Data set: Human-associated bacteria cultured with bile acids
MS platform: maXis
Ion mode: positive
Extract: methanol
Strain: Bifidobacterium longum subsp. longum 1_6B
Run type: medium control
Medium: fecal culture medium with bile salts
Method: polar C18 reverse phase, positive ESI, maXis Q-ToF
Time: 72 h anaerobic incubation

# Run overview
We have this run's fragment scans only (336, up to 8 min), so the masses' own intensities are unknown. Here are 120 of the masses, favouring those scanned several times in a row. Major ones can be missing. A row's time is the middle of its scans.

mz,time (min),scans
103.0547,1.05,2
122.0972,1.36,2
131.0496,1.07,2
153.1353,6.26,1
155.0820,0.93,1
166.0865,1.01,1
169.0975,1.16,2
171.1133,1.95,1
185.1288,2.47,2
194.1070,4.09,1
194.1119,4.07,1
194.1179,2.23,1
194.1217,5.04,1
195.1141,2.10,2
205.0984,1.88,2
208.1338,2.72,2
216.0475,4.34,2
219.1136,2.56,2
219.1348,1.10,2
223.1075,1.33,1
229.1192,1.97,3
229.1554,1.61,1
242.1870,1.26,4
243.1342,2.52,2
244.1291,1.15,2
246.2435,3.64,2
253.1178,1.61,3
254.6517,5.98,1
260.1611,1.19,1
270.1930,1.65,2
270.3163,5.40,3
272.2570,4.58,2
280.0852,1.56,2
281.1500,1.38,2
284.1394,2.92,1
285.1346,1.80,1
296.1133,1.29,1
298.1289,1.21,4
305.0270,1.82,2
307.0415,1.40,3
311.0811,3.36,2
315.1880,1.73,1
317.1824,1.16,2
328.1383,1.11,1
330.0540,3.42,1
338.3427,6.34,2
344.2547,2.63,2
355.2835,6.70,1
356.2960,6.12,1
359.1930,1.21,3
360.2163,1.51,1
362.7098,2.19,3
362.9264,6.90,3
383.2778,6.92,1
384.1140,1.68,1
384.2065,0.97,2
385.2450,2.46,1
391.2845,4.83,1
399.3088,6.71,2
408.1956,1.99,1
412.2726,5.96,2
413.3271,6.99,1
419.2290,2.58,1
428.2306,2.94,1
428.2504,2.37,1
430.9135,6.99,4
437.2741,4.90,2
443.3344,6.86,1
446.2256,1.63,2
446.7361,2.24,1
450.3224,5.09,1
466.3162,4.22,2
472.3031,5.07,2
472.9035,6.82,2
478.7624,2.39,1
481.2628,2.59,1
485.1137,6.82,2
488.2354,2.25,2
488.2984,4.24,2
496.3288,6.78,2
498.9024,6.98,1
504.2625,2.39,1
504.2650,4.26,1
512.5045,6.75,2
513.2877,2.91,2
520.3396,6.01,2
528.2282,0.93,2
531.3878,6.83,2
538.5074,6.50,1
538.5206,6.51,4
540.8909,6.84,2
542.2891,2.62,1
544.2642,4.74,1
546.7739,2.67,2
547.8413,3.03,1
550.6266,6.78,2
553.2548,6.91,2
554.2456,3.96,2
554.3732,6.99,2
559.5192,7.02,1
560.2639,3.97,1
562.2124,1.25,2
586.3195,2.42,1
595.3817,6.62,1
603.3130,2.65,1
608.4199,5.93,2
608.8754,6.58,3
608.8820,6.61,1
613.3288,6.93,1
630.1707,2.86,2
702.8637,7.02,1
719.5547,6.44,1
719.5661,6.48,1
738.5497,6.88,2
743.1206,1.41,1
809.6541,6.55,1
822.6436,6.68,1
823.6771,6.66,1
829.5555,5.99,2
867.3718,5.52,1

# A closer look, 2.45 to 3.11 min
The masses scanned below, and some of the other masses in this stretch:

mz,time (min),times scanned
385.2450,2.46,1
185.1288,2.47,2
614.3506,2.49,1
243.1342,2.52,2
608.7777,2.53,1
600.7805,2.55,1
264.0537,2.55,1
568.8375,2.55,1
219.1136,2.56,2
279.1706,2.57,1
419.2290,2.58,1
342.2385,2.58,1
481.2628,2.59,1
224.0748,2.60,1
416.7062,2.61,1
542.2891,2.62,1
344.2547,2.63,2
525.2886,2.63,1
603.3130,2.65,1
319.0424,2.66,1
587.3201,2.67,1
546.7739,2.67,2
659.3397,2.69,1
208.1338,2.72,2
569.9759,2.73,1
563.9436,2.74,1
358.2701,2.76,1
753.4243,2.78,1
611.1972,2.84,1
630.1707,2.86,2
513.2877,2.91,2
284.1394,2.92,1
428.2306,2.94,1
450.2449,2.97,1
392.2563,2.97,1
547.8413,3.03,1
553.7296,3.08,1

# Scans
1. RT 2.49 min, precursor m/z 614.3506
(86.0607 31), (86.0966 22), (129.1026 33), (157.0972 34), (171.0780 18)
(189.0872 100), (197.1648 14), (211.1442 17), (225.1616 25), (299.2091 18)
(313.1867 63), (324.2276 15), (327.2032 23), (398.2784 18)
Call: Likely formula C27H47N7O9 ([M+H]+, ion C27H48N7O9+). (p = 0.87).
Assigned peaks: 86.0607: C4H8NO+; 86.0966: C5H12N+; 129.1026: C6H13N2O+; 157.0972: C7H13N2O2+; 197.1648: C11H21N2O+; 211.1442: C11H19N2O2+; 324.2276: C17H30N3O3+

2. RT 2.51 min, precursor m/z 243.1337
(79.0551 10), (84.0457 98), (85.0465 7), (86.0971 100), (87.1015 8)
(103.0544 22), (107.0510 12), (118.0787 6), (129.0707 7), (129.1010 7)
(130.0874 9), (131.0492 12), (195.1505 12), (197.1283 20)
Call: Likely formula C11H18N2O4 ([M+H]+, ion C11H19N2O4+). This scan alone may not settle the call. (p = 0.77).
Assigned peaks: 79.0551: C6H7+; 86.0971: C5H12N+; 103.0544: C8H7+; 129.0707: C10H9+; 131.0492: C9H7O+; 197.1283: C10H17N2O2+

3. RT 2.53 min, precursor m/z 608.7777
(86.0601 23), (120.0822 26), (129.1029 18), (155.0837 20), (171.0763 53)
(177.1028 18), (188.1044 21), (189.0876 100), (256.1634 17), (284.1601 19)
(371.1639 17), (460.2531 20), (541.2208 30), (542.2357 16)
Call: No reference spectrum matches. No formula scored well. Low-mass fragments fit 171.0763 C7H11N2O3+, 129.1029 C6H13N2O+, 86.0601 C4H8NO+.

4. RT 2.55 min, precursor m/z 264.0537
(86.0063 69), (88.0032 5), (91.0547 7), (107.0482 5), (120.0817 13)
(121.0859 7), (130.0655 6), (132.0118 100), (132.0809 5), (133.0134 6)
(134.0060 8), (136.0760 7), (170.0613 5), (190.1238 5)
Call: Ion formula probably C9H14NO6S+. (p = 0.71).
Assigned peaks: 86.0063: C3H4NS+; 88.0032: C2H2NO3+; 91.0547: C7H7+; 107.0482: C7H7O+; 120.0817: C8H10N+; 130.0655: C9H8N+; 132.0118: C4H6NO2S+; 132.0809: C9H10N+; 134.0060: C7H4NS+; 136.0760: C8H10NO+

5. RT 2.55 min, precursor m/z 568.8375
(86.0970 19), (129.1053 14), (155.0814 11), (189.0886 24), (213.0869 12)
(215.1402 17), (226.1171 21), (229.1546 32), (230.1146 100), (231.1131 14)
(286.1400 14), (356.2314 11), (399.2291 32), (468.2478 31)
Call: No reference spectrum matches. No formula scored well. Low-mass fragments fit 86.0970 C5H12N+. Possible markers: 86.0970 (leucine or isoleucine immonium).

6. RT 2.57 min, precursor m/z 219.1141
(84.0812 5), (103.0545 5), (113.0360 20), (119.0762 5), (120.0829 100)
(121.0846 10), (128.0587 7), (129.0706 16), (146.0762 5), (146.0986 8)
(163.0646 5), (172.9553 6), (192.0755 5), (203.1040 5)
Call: Composition C12H15N2O2+; not identified further. This scan alone may not settle the call. Some main peaks are unassigned, so the spectrum may be mixed.

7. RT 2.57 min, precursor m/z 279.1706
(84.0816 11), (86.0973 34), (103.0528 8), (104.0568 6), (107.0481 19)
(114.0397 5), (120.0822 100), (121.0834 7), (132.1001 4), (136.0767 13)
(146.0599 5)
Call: Composition C15H23N2O3+; not identified further. This scan alone may not settle the call.

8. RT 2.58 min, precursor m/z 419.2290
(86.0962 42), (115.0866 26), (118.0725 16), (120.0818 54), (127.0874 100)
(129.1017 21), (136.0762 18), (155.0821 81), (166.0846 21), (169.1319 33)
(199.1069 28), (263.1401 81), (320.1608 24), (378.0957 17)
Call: Ion formula probably C21H31N4O5+. (p = 0.62).
Assigned peaks: 86.0962: C5H12N+; 115.0866: C5H11N2O+; 127.0874: C6H11N2O+; 129.1017: C6H13N2O+; 136.0762: C8H10NO+; 155.0821: C7H11N2O2+; 166.0846: C7H10N4O+•; 199.1069: C9H15N2O3+; 263.1401: C14H19N2O3+; 320.1608: C16H22N3O4+

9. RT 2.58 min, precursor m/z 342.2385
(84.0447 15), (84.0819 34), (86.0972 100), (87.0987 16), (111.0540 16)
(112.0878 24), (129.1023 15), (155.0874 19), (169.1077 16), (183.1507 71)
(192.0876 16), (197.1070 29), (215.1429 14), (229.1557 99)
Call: Likely formula C17H31N3O4 ([M+H]+, ion C17H32N3O4+). (p = 0.79).
Possible structures for C17H31N3O4 [M+H]+ (probability): diprotin A, CCC(C)C(N)C(=O)N1CCCC1C(=O)NC(C(=O)O)C(C)CC 0.08; Leu-Pro-Ile, CCC(C)C(NC(=O)C1CCCN1C(=O)C(N)CC(C)C)C(=O)O 0.03; other 0.89
Assigned peaks: 84.0447: C4H6NO+; 86.0972: C5H12N+; 112.0878: C5H10N3+; 129.1023: C6H13N2O+; 215.1429: C15H19O+; 229.1557: C11H21N2O3+

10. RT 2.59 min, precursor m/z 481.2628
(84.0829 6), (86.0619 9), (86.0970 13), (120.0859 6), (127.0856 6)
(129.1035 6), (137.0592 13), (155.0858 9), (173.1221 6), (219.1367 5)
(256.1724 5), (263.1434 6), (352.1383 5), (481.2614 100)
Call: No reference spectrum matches. No formula scored well. Low-mass fragments fit 155.0858 C12H11+, 86.0970 C5H12N+. Possible markers: 86.0970 (leucine or isoleucine immonium).

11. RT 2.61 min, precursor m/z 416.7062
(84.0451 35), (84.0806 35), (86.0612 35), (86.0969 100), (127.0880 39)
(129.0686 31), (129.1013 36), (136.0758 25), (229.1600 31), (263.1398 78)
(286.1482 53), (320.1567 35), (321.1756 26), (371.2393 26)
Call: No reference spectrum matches. No formula scored well. Low-mass fragments fit 136.0758 C8H10NO+, 86.0969 C5H12N+, 84.0806 C5H10N+, 84.0451 C4H6NO+. Possible markers: 136.0758 (tyrosine immonium), 86.0969 (leucine or isoleucine immonium), 84.0806 (lysine or pipecolate immonium).

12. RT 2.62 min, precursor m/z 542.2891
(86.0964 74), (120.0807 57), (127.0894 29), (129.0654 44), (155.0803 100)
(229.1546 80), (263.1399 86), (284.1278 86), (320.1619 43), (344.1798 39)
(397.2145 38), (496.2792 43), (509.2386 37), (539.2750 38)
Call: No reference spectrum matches. No formula scored well. Low-mass fragments fit 129.0654 C5H9N2O2+, 120.0807 C8H10N+, 86.0964 C5H12N+. Possible markers: 120.0807 (phenylalanine immonium), 86.0964 (leucine or isoleucine immonium).

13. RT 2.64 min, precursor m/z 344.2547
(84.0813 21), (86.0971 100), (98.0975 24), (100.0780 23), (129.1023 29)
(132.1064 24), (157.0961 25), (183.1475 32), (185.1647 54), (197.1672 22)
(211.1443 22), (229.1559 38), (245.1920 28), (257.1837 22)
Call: Ion formula probably C17H34N3O4+.

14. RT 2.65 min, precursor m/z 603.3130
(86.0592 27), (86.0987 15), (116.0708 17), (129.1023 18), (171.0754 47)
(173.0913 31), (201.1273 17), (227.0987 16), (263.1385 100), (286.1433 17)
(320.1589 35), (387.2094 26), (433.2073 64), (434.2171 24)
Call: Likely formula C29H42N6O8 ([M+H]+, ion C29H43N6O8+). (p = 0.92). Class: Carboxylic acids and derivatives. This scan alone may not settle the call.
Assigned peaks: 86.0592: C4H8NO+; 116.0708: C5H10NO2+; 129.1023: C6H13N2O+; 173.0913: C7H13N2O3+; 201.1273: C14H17O+; 227.0987: C5H15N4O6+; 263.1385: C14H19N2O3+; 286.1433: C17H20NO3+; 387.2094: C16H29N5O6+•; 433.2073: C21H29N4O6+; 434.2171: C23H32NO7+

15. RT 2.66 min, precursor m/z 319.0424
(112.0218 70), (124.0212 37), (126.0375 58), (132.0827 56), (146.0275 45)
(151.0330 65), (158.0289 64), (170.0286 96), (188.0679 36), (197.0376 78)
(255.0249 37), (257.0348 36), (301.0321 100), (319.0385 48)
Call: Ion formula probably C11H15N2O5S2+. This scan alone may not settle the call. (p = 0.78).
Assigned peaks: 112.0218: C5H6NS+; 124.0212: C6H6NS+; 126.0375: C6H8NS+; 146.0275: C5H8NO2S+; 151.0330: C7H7N2S+; 197.0376: C8H9N2O2S+; 255.0249: C10H11N2O2S2+; 257.0348: C10H11NO5S+•; 301.0321: C11H13N2O4S2+; 319.0385: precursor

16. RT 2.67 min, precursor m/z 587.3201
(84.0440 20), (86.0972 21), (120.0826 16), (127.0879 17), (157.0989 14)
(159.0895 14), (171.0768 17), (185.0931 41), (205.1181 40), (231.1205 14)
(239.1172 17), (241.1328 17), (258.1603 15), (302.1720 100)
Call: Likely formula C29H42N6O7 ([M+H]+, ion C29H43N6O7+). This scan alone may not settle the call. (p = 0.81).
Assigned peaks: 84.0440: C4H6NO+; 86.0972: C5H12N+; 171.0768: C7H11N2O3+; 185.0931: C8H13N2O3+; 205.1181: C8H17N2O4+; 231.1205: C7H15N6O3+; 239.1172: C15H15N2O+; 241.1328: C15H17N2O+; 258.1603: C15H20N3O+; 302.1720: C13H24N3O5+

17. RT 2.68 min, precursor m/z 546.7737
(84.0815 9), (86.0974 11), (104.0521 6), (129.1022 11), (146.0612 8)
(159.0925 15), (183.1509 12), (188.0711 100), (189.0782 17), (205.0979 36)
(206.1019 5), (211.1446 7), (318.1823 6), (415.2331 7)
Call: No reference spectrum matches. No formula scored well. Low-mass fragments fit 86.0974 C5H12N+, 84.0815 C5H10N+.

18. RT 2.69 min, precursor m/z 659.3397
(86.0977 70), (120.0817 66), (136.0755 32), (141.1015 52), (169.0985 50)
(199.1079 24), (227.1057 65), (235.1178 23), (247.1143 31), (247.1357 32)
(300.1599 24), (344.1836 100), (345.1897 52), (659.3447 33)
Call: Ion formula probably C32H47N6O9+. (p = 0.55).
Assigned peaks: 120.0817: C8H10N+; 136.0755: C8H10NO+; 141.1015: C7H13N2O+; 199.1079: C9H15N2O3+; 227.1057: C15H15O2+; 247.1143: C7H15N6O4+; 247.1357: C18H17N+•; 300.1599: C18H22NO3+; 659.3447: precursor

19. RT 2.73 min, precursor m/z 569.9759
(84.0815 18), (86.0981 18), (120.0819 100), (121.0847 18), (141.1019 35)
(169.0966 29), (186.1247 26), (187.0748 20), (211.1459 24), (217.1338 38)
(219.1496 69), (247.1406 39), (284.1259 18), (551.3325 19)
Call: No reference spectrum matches. No formula scored well. Low-mass fragments fit 84.0815 C5H10N+. Possible markers: 84.0815 (lysine or pipecolate immonium).

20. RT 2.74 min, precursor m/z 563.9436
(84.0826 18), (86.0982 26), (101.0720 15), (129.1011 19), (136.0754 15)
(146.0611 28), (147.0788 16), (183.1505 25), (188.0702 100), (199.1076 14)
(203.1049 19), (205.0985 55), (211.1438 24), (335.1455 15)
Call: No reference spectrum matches. No formula scored well.

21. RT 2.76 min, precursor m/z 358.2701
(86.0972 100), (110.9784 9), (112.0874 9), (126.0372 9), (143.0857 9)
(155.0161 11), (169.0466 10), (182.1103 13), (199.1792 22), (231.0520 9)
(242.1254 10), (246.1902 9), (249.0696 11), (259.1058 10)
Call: Ion formula probably C18H36N3O4+. (p = 0.55).
Possible structures for C18H35N3O4 [M+H]+ (probability): Leu-leu-leu, CC(C)CC(N)C(=O)NC(CC(C)C)C(=O)NC(CC(C)C)C(=O)O 0.15; Ile-Ile-Ile, CCC(C)C(N)C(=O)NC(C(=O)NC(C(=O)O)C(C)CC)C(C)CC 0.10; Leu-Ile-Ile, CCC(C)C(NC(=O)C(NC(=O)C(N)CC(C)C)C(C)CC)C(=O)O 0.04; Ile-Leu-Leu, CCC(C)C(N)C(=O)NC(CC(C)C)C(=O)NC(CC(C)C)C(=O)O 0.03; Ile-Ile-Leu, CCC(C)C(N)C(=O)NC(C(=O)NC(CC(C)C)C(=O)O)C(C)CC 0.03; other 0.65
Assigned peaks: 86.0972: C5H12N+; 112.0874: C5H10N3+; 143.0857: C11H11+

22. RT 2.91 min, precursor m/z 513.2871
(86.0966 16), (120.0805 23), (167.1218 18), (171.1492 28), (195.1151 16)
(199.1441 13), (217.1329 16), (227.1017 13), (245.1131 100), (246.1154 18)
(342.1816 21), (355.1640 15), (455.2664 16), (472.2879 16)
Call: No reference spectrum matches. No formula scored well. Low-mass fragments fit 120.0805 C8H10N+, 86.0966 C5H12N+. Possible markers: 120.0805 (phenylalanine immonium), 86.0966 (leucine or isoleucine immonium).

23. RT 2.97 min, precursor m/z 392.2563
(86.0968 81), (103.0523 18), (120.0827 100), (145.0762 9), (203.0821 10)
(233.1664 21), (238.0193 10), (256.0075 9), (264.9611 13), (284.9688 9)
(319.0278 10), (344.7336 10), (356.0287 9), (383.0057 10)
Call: Composition C21H34N3O4+; not identified further. This scan alone may not settle the call. Some main peaks are unassigned, so the spectrum may be mixed.

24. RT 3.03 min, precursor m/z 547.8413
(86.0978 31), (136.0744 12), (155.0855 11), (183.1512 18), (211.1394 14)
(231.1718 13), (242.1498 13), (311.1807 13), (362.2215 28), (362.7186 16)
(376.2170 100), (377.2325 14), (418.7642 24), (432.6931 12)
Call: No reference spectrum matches. No formula scored well. Low-mass fragments fit 155.0855 C12H11+.

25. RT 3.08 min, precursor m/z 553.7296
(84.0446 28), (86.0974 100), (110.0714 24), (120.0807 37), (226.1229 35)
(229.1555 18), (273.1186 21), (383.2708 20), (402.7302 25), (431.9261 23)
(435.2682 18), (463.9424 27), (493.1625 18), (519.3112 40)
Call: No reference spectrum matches. No formula scored well. Low-mass fragments fit 120.0807 C8H10N+, 84.0446 C4H6NO+. Possible markers: 120.0807 (phenylalanine immonium), 84.0446 (glutamate or glutamine fragment).

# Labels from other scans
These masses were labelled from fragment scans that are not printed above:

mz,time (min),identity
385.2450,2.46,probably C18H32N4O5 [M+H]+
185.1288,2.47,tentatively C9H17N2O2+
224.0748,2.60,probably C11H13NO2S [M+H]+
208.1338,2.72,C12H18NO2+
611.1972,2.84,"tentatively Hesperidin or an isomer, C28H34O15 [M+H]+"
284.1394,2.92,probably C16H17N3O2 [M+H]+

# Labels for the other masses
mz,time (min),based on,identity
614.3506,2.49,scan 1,probably C27H47N7O9 [M+H]+
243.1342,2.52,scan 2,probably C11H18N2O4 [M+H]+
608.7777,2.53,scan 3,unknown
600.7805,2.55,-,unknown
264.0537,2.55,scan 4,tentatively C9H14NO6S+
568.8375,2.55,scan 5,unknown
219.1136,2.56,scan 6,probably C12H15N2O2+ (the spectrum may be mixed)
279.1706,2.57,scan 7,probably C15H23N2O3+
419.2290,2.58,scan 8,tentatively C21H31N4O5+
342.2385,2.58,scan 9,probably C17H31N3O4 [M+H]+
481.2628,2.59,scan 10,unknown
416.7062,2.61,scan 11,unknown
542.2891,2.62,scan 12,unknown
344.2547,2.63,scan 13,tentatively C17H34N3O4+
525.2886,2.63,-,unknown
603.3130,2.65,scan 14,probably C29H42N6O8 [M+H]+
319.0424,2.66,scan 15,tentatively C11H15N2O5S2+
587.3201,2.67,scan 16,probably C29H42N6O7 [M+H]+
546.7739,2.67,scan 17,unknown
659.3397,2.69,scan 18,tentatively C32H47N6O9+
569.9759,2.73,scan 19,unknown
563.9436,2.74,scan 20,unknown
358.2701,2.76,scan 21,tentatively C18H36N3O4+
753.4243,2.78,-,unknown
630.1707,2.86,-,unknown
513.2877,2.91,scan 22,unknown
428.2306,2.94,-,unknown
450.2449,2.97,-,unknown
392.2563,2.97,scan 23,probably C21H34N3O4+ (the spectrum may be mixed)
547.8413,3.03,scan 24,unknown
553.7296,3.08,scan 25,unknown